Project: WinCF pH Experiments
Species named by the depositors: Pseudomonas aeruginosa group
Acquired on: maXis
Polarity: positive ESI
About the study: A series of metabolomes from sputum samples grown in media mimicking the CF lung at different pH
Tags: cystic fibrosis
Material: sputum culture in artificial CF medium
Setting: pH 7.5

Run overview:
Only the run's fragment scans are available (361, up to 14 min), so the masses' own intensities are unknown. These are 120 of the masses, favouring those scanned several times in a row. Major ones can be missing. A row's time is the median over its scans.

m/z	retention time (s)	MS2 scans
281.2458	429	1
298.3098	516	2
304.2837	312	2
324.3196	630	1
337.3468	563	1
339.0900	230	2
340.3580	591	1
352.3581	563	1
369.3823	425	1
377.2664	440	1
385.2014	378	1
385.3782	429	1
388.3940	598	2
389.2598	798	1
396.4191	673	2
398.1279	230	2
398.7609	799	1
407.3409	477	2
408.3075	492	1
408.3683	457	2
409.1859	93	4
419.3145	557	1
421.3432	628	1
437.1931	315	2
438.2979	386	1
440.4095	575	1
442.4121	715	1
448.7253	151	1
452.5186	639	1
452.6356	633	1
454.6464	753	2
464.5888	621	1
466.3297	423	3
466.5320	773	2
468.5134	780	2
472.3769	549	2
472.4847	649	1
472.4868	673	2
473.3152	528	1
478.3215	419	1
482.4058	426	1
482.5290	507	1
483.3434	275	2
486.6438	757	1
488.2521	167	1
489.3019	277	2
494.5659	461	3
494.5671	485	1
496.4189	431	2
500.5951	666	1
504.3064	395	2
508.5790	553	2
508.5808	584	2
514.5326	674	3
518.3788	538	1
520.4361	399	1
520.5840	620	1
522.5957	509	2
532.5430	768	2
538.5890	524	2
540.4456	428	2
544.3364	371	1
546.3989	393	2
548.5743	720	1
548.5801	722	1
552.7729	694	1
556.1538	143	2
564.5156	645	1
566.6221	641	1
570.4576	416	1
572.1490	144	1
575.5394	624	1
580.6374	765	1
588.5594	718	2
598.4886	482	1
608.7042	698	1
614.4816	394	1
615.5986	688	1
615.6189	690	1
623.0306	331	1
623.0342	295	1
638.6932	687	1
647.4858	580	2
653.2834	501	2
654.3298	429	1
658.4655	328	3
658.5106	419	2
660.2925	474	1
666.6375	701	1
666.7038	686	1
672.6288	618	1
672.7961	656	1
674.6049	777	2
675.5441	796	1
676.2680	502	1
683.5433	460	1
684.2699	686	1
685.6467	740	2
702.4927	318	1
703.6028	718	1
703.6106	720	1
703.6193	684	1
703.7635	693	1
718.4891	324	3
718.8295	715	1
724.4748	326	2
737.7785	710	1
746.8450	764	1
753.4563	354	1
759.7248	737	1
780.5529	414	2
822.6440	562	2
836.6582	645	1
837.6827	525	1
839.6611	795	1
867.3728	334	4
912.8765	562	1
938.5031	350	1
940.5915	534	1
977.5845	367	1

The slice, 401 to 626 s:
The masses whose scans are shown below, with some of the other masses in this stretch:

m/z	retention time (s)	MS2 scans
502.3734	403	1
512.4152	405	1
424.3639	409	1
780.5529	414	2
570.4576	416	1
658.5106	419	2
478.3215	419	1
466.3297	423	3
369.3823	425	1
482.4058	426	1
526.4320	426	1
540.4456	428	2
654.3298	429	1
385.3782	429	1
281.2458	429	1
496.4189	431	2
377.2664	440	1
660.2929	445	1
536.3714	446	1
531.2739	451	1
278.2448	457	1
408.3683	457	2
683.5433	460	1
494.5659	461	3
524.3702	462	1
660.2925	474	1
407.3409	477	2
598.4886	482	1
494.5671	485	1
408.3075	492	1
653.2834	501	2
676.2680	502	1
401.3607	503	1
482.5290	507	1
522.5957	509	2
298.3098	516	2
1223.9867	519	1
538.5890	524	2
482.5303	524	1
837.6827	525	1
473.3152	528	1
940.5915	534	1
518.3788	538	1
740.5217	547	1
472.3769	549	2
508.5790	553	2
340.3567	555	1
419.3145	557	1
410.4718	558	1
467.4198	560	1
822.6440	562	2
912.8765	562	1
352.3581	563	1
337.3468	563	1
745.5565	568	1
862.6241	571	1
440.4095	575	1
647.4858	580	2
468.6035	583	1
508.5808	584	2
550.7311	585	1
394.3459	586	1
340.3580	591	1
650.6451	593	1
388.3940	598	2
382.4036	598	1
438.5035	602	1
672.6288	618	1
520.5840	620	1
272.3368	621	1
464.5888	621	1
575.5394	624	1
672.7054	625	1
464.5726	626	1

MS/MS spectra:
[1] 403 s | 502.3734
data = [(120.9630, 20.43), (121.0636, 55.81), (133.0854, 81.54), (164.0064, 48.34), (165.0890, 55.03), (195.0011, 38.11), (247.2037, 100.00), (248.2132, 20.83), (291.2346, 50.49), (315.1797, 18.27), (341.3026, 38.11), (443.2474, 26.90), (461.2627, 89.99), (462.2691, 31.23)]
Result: Ion formula probably C27H52NO7+. Much of the strong signal is not assigned to this ion.

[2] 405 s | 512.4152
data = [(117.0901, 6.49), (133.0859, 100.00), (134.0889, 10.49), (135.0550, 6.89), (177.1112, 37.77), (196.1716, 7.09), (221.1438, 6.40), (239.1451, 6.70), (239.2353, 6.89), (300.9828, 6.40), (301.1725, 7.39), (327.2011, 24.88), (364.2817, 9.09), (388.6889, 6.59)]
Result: Ion C26H58NO8+, likely [M+NH4]+ of C26H54O8; structure open. Confidence 0.75.
Structure candidates for C26H54O8 [M+NH4]+, most likely first:
- Dodecylheptaglycol, CCCCCCCCCCCCOCCOCCOCCOCCOCCOCCOCCO (38%)
- not listed (62%)
Fragment ions:
- 327.2011 C14H31O8+
- 239.2353 C16H31O+
- 177.1112 C8H17O4+
- 133.0859 C6H13O3+
- 117.0901 C6H13O2+

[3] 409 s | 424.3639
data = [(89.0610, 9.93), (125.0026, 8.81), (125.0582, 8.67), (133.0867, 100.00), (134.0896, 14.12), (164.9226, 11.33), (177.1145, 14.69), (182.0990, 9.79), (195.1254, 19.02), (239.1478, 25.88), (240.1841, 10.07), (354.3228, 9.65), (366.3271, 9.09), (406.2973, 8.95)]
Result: Likely Laureth-5, CCCCCCCCCCCCOCCOCCOCCOCCOCCO or a close isomer (C22H46O6, [M+NH4]+). Confidence 0.75.
Structure candidates for C22H46O6 [M+NH4]+, most likely first:
- Laureth-5, CCCCCCCCCCCCOCCOCCOCCOCCOCCO (43%)
- CCCCCCCCOCCOCCOCCOCCOCCOCCCC (3%)
- not listed (54%)
Fragment ions:
- 239.1478 C10H23O6+

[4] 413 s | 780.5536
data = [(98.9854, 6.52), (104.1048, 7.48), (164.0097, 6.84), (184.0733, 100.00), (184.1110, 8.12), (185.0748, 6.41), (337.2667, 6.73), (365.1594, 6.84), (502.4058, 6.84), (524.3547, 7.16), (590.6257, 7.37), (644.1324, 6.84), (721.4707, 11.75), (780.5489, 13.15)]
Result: Fragments are those of a phosphatidylcholine. Mass fits PC 36:5, C44H78NO8P, as [M+H]+.
Fragment ions:
- 780.5489 C44H79NO8P+ (precursor)
- 184.1110 C13H14N+
- 184.0733 C5H15NO4P+
- 164.0097 C4H7NO4P+

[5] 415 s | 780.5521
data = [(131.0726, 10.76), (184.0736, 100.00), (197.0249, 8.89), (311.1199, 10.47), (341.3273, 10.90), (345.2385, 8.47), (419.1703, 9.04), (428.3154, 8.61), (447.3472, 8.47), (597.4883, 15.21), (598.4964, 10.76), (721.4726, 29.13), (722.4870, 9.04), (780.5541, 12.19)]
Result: Ion C44H79NO8P+, likely [M+H]+ of C44H78NO8P; structure open. Confidence 0.75. Likely class: Glycerophospholipids.
Fragment ions:
- 780.5541 C44H79NO8P+ (precursor)
- 447.3472 C28H47O4+
- 184.0736 C5H15NO4P+
- 131.0726 C9H9N+•

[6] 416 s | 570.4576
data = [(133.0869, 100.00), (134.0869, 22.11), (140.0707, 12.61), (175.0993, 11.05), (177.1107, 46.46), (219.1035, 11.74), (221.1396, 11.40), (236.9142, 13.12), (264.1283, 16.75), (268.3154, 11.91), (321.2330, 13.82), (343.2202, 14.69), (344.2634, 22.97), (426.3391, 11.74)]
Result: Ion formula probably C29H64NO9+.

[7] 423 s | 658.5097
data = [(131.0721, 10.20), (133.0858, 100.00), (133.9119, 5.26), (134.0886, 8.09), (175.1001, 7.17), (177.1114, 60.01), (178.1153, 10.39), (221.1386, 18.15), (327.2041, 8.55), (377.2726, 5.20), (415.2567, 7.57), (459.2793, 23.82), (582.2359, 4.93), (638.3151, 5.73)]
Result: Ion C33H72NO11+, likely [M+NH4]+ of C33H68O11; structure open. Confidence 0.75. Likely class: Organooxygen compounds.
Structure candidates for C33H68O11 [M+NH4]+, most likely first:
- C13-Alcohol-10-ethoxylate, CCCCCCCCCCCCCOCCOCCOCCOCCOCCOCCOCCOCCOCCOCCO (29%)
- CC(C)CCCCCCCCCCOCCOCCOCCOCCOCCOCCOCCOCCOCCOCCO (3%)
- not listed (68%)
Fragment ions:
- 459.2793 C20H43O11+
- 221.1386 C10H21O5+
- 177.1114 C8H17O4+
- 133.0858 C6H13O3+

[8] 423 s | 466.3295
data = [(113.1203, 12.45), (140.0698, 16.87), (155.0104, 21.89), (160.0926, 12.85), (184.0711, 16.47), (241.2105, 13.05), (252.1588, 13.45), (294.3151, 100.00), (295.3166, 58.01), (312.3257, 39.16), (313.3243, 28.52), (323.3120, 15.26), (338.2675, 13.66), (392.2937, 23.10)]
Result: A weak lead: LPE O-18:1, C23H48NO6P, [M+H]+.

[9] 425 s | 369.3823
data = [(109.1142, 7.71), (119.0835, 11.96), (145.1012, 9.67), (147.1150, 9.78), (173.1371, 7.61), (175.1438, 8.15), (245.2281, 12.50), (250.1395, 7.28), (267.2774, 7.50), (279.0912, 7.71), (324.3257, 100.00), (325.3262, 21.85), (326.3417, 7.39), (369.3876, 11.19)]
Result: Ion formula probably C23H49N2O+. This scan alone may not settle the call. Confidence 0.81.
Structure candidates for C23H48N2O [M+H]+, most likely first:
- Stearamidopropyl dimethylamine, CCCCCCCCCCCCCCCCCC(=O)NCCCN(C)C (22%)
- N-[3-(dimethylamino)propyl]-16-methylheptadecanamide, CC(C)CCCCCCCCCCCCCCC(=O)NCCCN(C)C (12%)
- N-[1-(dimethylamino)propan-2-yl]octadecanamide, CCCCCCCCCCCCCCCCCC(=O)NC(C)CN(C)C (4%)
- not listed (62%)
Fragment ions:
- 369.3876 C23H49N2O+ (precursor)
- 326.3417 C21H44NO+
- 324.3257 C21H42NO+
- 267.2774 C17H35N2+

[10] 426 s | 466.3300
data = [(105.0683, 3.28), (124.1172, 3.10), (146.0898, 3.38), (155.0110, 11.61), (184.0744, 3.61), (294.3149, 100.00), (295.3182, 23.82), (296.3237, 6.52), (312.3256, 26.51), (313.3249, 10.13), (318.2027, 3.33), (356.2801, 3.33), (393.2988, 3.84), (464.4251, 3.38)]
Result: Ion C23H49NO6P+, likely [M+H]+ of C23H48NO6P; structure open. Confidence 0.93. Likely class: Glycerophospholipids.
Structure candidates for C23H48NO6P [M+H]+, most likely first:
- CCCCCCCCC=CCCCCCCCCNCCOP(=O)(O)OCC(O)CO (in silico) (9%)
- not listed (91%)
Fragment ions:
- 312.3256 C20H42NO+
- 294.3149 C20H40N+
- 155.0110 C3H8O5P+

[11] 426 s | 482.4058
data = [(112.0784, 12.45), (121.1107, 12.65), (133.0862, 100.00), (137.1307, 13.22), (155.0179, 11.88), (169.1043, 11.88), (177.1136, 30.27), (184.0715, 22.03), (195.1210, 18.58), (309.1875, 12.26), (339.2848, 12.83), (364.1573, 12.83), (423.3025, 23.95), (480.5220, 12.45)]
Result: Fragments with one fitting formula: 133.0862 C6H13O3+. Tentative formulas, best first: C29H53N3NaO+, score 0.10.

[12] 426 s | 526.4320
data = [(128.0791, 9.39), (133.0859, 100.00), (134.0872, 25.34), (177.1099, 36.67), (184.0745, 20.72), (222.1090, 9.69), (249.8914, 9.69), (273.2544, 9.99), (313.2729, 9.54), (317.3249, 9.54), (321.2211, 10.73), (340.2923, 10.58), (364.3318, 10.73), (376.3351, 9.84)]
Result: Ion C27H60NO8+, likely [M+NH4]+ of C27H56O8; structure open. Confidence 0.89. Likely class: Organooxygen compounds. This scan alone may not settle the call.
Structure candidates for C27H56O8 [M+NH4]+, most likely first:
- CCCCCCCCCCCCCOCCOCCOCCOCCOCCOCCOCCO (14%)
- CCCCCCCCCCCC(C)OCCOCCOCCOCCOCCOCCOCCO (in silico) (8%)
- not listed (78%)

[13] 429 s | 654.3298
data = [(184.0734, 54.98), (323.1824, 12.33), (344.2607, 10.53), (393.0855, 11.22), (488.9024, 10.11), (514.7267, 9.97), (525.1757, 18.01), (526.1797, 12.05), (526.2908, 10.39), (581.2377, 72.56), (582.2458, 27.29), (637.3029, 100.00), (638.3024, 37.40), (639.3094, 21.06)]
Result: Mass differences fit NH3 to 637.3029. Tentative formulas, best first: C40H45N3NaO4+, score 0.12.

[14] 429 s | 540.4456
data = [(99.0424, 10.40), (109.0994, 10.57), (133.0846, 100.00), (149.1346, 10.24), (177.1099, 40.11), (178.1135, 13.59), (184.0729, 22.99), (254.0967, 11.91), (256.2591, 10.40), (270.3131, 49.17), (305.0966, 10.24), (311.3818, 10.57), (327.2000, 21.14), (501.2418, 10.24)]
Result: Ion formula probably C28H62NO8+. This scan alone may not settle the call.

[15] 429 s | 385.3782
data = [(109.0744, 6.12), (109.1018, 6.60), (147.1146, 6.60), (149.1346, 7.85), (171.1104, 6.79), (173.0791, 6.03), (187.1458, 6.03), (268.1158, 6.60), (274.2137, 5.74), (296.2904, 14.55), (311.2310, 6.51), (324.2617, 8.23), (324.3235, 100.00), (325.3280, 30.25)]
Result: Ion formula probably C23H49N2O2+.

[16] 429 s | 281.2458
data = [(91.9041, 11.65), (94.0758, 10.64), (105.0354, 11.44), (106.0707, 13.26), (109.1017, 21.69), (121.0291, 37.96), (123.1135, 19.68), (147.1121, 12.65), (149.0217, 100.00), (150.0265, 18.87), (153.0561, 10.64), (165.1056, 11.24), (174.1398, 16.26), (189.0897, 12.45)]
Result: Ion formula probably C18H33O2+. This scan alone may not settle the call. Much of the strong signal is not assigned to this ion.

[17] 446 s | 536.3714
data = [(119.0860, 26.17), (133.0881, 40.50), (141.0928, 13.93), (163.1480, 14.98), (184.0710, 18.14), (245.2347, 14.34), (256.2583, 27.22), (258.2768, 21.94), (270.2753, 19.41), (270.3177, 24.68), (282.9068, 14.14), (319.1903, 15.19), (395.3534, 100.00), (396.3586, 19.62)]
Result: Ion formula probably C27H55NO7P+.

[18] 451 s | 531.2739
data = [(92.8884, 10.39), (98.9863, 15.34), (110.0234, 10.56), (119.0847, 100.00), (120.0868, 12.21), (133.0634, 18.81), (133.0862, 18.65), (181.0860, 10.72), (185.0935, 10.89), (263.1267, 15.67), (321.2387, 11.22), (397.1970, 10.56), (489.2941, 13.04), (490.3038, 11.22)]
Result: Ion formula probably C33H39O6+. Confidence 0.58.
Fragment ions:
- 397.1970 C31H25+
- 263.1267 C15H19O4+
- 181.0860 C10H13O3+
- 119.0847 C9H11+

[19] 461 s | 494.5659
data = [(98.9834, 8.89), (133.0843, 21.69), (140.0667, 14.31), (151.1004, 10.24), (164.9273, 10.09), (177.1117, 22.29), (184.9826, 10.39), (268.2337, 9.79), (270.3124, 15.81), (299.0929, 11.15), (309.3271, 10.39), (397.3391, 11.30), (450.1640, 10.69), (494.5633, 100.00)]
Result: Ion formula probably C34H72N+. Much of the strong signal is not assigned to this ion.

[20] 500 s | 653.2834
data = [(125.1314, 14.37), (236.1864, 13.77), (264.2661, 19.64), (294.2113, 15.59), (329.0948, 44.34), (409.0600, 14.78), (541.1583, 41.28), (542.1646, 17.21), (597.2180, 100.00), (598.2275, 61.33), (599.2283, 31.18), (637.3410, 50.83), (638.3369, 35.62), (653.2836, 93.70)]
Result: Mass differences fit C4H8 to 597.2180. Fragments with one fitting formula: 125.1314 C9H17+.

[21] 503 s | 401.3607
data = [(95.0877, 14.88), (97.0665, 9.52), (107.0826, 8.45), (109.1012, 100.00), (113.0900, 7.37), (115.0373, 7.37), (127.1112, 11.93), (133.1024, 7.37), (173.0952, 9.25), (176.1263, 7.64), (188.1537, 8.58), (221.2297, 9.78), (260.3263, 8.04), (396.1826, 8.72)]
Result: Fragments with one fitting formula: 109.1012 C8H13+. Tentative formulas, best first: C24H49O4+, score 0.14.

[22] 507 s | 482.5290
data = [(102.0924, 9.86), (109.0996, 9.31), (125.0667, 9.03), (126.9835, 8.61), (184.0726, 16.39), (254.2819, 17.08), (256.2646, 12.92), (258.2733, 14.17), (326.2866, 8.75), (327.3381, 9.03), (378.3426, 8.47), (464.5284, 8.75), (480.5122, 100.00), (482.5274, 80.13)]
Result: Ion formula probably C32H68NO+. This scan alone may not settle the call.

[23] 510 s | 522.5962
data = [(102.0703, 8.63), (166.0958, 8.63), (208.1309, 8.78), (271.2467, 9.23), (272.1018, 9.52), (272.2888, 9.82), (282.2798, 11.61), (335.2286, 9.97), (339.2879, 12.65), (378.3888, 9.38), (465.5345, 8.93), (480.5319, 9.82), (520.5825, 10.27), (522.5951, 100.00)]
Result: Ion formula probably C36H76N+.

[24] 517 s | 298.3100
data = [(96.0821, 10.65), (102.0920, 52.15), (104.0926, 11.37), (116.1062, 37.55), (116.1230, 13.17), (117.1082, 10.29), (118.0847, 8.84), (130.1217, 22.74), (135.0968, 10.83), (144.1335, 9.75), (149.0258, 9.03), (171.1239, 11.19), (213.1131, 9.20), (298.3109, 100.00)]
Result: Ion C19H40NO+, likely [M+H]+ of C19H39NO; structure open.

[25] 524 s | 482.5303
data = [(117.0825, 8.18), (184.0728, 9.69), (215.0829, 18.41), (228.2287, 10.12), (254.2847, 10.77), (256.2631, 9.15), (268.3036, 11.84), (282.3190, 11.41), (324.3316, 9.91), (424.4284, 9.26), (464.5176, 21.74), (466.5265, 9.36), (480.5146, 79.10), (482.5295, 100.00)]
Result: Composition C32H68NO+; not identified further. This scan alone may not settle the call.

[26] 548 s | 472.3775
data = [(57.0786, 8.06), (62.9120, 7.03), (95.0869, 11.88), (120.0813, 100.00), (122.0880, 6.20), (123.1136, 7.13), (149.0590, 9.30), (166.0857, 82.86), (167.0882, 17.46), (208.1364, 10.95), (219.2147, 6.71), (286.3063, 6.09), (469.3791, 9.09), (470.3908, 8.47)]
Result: Ion formula probably C30H50NO3+. Confidence 0.83.
Fragment ions:
- 166.0857 C9H12NO2+
- 149.0590 C9H9O2+
- 120.0813 C8H10N+

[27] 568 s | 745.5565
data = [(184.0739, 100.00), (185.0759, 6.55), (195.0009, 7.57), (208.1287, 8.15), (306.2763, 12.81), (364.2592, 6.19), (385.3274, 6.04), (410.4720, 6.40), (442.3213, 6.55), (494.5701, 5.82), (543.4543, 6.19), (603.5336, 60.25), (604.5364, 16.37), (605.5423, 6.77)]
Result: Ion formula probably C41H79NO8P+. The selected precursor is its M+1 isotope peak. Confidence 0.57.

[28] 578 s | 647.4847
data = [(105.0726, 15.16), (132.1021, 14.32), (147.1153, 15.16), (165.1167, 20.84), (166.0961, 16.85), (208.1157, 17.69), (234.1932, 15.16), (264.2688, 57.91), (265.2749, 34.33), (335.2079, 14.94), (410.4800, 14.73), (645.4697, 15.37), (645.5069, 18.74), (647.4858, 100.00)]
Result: Fragments with one fitting formula: 132.1021 C6H14NO2+.

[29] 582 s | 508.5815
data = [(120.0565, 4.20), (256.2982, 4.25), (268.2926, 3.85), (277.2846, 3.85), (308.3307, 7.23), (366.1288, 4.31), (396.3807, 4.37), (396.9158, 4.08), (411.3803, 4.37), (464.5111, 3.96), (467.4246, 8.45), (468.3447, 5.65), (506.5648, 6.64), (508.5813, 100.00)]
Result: Ion formula probably C35H74N+.

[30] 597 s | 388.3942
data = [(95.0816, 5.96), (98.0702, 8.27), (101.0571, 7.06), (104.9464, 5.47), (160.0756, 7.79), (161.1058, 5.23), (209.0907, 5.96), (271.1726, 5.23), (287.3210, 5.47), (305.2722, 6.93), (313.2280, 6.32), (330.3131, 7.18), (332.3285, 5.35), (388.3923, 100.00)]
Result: Ion formula probably C27H50N+. This scan alone may not settle the call.

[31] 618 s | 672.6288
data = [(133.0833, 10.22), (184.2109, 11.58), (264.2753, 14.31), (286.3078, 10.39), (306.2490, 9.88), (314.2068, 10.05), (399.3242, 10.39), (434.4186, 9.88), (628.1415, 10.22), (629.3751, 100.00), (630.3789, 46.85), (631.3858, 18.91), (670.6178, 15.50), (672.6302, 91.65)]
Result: Ion formula probably C42H83NNaO3+. Another ion of the same compound would help confirm this. Much of the strong signal is not assigned to this ion.

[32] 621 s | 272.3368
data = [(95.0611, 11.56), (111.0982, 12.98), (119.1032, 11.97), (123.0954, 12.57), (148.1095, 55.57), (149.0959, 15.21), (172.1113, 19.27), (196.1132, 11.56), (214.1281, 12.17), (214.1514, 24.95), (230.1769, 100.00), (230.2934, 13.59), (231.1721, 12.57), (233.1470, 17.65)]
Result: No annotation.

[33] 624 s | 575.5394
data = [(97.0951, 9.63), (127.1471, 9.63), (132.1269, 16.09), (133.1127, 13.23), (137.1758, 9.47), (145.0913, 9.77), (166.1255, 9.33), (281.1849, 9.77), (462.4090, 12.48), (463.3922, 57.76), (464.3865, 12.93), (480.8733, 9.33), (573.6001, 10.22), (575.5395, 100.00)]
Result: Fragments with one fitting formula: 127.1471 C9H19+.

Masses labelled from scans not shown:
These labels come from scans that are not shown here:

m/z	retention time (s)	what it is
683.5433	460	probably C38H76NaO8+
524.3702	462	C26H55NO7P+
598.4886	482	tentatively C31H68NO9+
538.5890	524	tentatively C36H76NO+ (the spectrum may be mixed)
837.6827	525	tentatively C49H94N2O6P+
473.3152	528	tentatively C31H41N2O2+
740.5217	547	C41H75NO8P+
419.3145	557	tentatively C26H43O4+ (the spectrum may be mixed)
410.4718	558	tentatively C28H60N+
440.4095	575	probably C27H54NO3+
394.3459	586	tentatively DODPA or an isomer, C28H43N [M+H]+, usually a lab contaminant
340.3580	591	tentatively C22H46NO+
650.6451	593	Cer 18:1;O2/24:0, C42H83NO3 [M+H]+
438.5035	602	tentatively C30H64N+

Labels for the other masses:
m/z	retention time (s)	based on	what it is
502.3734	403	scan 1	tentatively C27H52NO7+ (the spectrum may be mixed)
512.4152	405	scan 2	probably C26H54O8 [M+NH4]+
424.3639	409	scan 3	likely Laureth-5 or an isomer, C22H46O6 [M+NH4]+, usually a lab contaminant
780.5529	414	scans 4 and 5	PC 36:5, C44H78NO8P [M+H]+
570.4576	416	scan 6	tentatively C29H64NO9+, in a PEG-type series, so probably a contaminant
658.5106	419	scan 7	probably C33H68O11 [M+NH4]+, in a PEG-type series, so probably a contaminant
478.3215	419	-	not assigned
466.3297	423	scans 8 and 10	tentatively LPE O-18:1, C23H48NO6P [M+H]+
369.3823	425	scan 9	tentatively C23H49N2O+
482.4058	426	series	probably a PEG-type polymer or detergent, in a series with steps of C2H4O
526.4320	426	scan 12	probably C27H56O8 [M+NH4]+, in a PEG-type series, so probably a contaminant
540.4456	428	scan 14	tentatively C28H62NO8+
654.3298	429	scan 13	not assigned
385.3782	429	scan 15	tentatively C23H49N2O2+
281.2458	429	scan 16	tentatively C18H33O2+ (the spectrum may be mixed)
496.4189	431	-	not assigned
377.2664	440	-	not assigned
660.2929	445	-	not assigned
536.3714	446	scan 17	tentatively C27H55NO7P+
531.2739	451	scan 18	tentatively C33H39O6+
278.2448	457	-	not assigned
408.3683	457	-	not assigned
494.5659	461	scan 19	tentatively C34H72N+ (the spectrum may be mixed)
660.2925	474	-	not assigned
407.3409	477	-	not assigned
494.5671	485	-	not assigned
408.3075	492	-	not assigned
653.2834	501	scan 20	not assigned
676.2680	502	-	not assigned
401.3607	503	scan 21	not assigned
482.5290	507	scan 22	tentatively C32H68NO+
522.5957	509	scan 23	tentatively C36H76N+
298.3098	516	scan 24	probably C19H39NO [M+H]+
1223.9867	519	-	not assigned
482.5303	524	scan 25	probably C32H68NO+
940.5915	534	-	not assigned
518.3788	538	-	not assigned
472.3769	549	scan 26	tentatively C30H50NO3+
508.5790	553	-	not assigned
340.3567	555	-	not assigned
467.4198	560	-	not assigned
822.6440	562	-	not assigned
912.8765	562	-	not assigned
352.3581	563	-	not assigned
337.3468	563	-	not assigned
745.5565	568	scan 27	perhaps an isotope peak of C41H79NO8P+
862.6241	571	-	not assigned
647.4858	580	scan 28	not assigned
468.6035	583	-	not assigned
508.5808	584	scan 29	tentatively C35H74N+
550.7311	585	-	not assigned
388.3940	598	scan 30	tentatively C27H50N+
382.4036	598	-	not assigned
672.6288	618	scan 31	tentatively C42H83NNaO3+ (the spectrum may be mixed)
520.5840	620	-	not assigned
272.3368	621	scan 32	not assigned
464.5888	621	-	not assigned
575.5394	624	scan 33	not assigned
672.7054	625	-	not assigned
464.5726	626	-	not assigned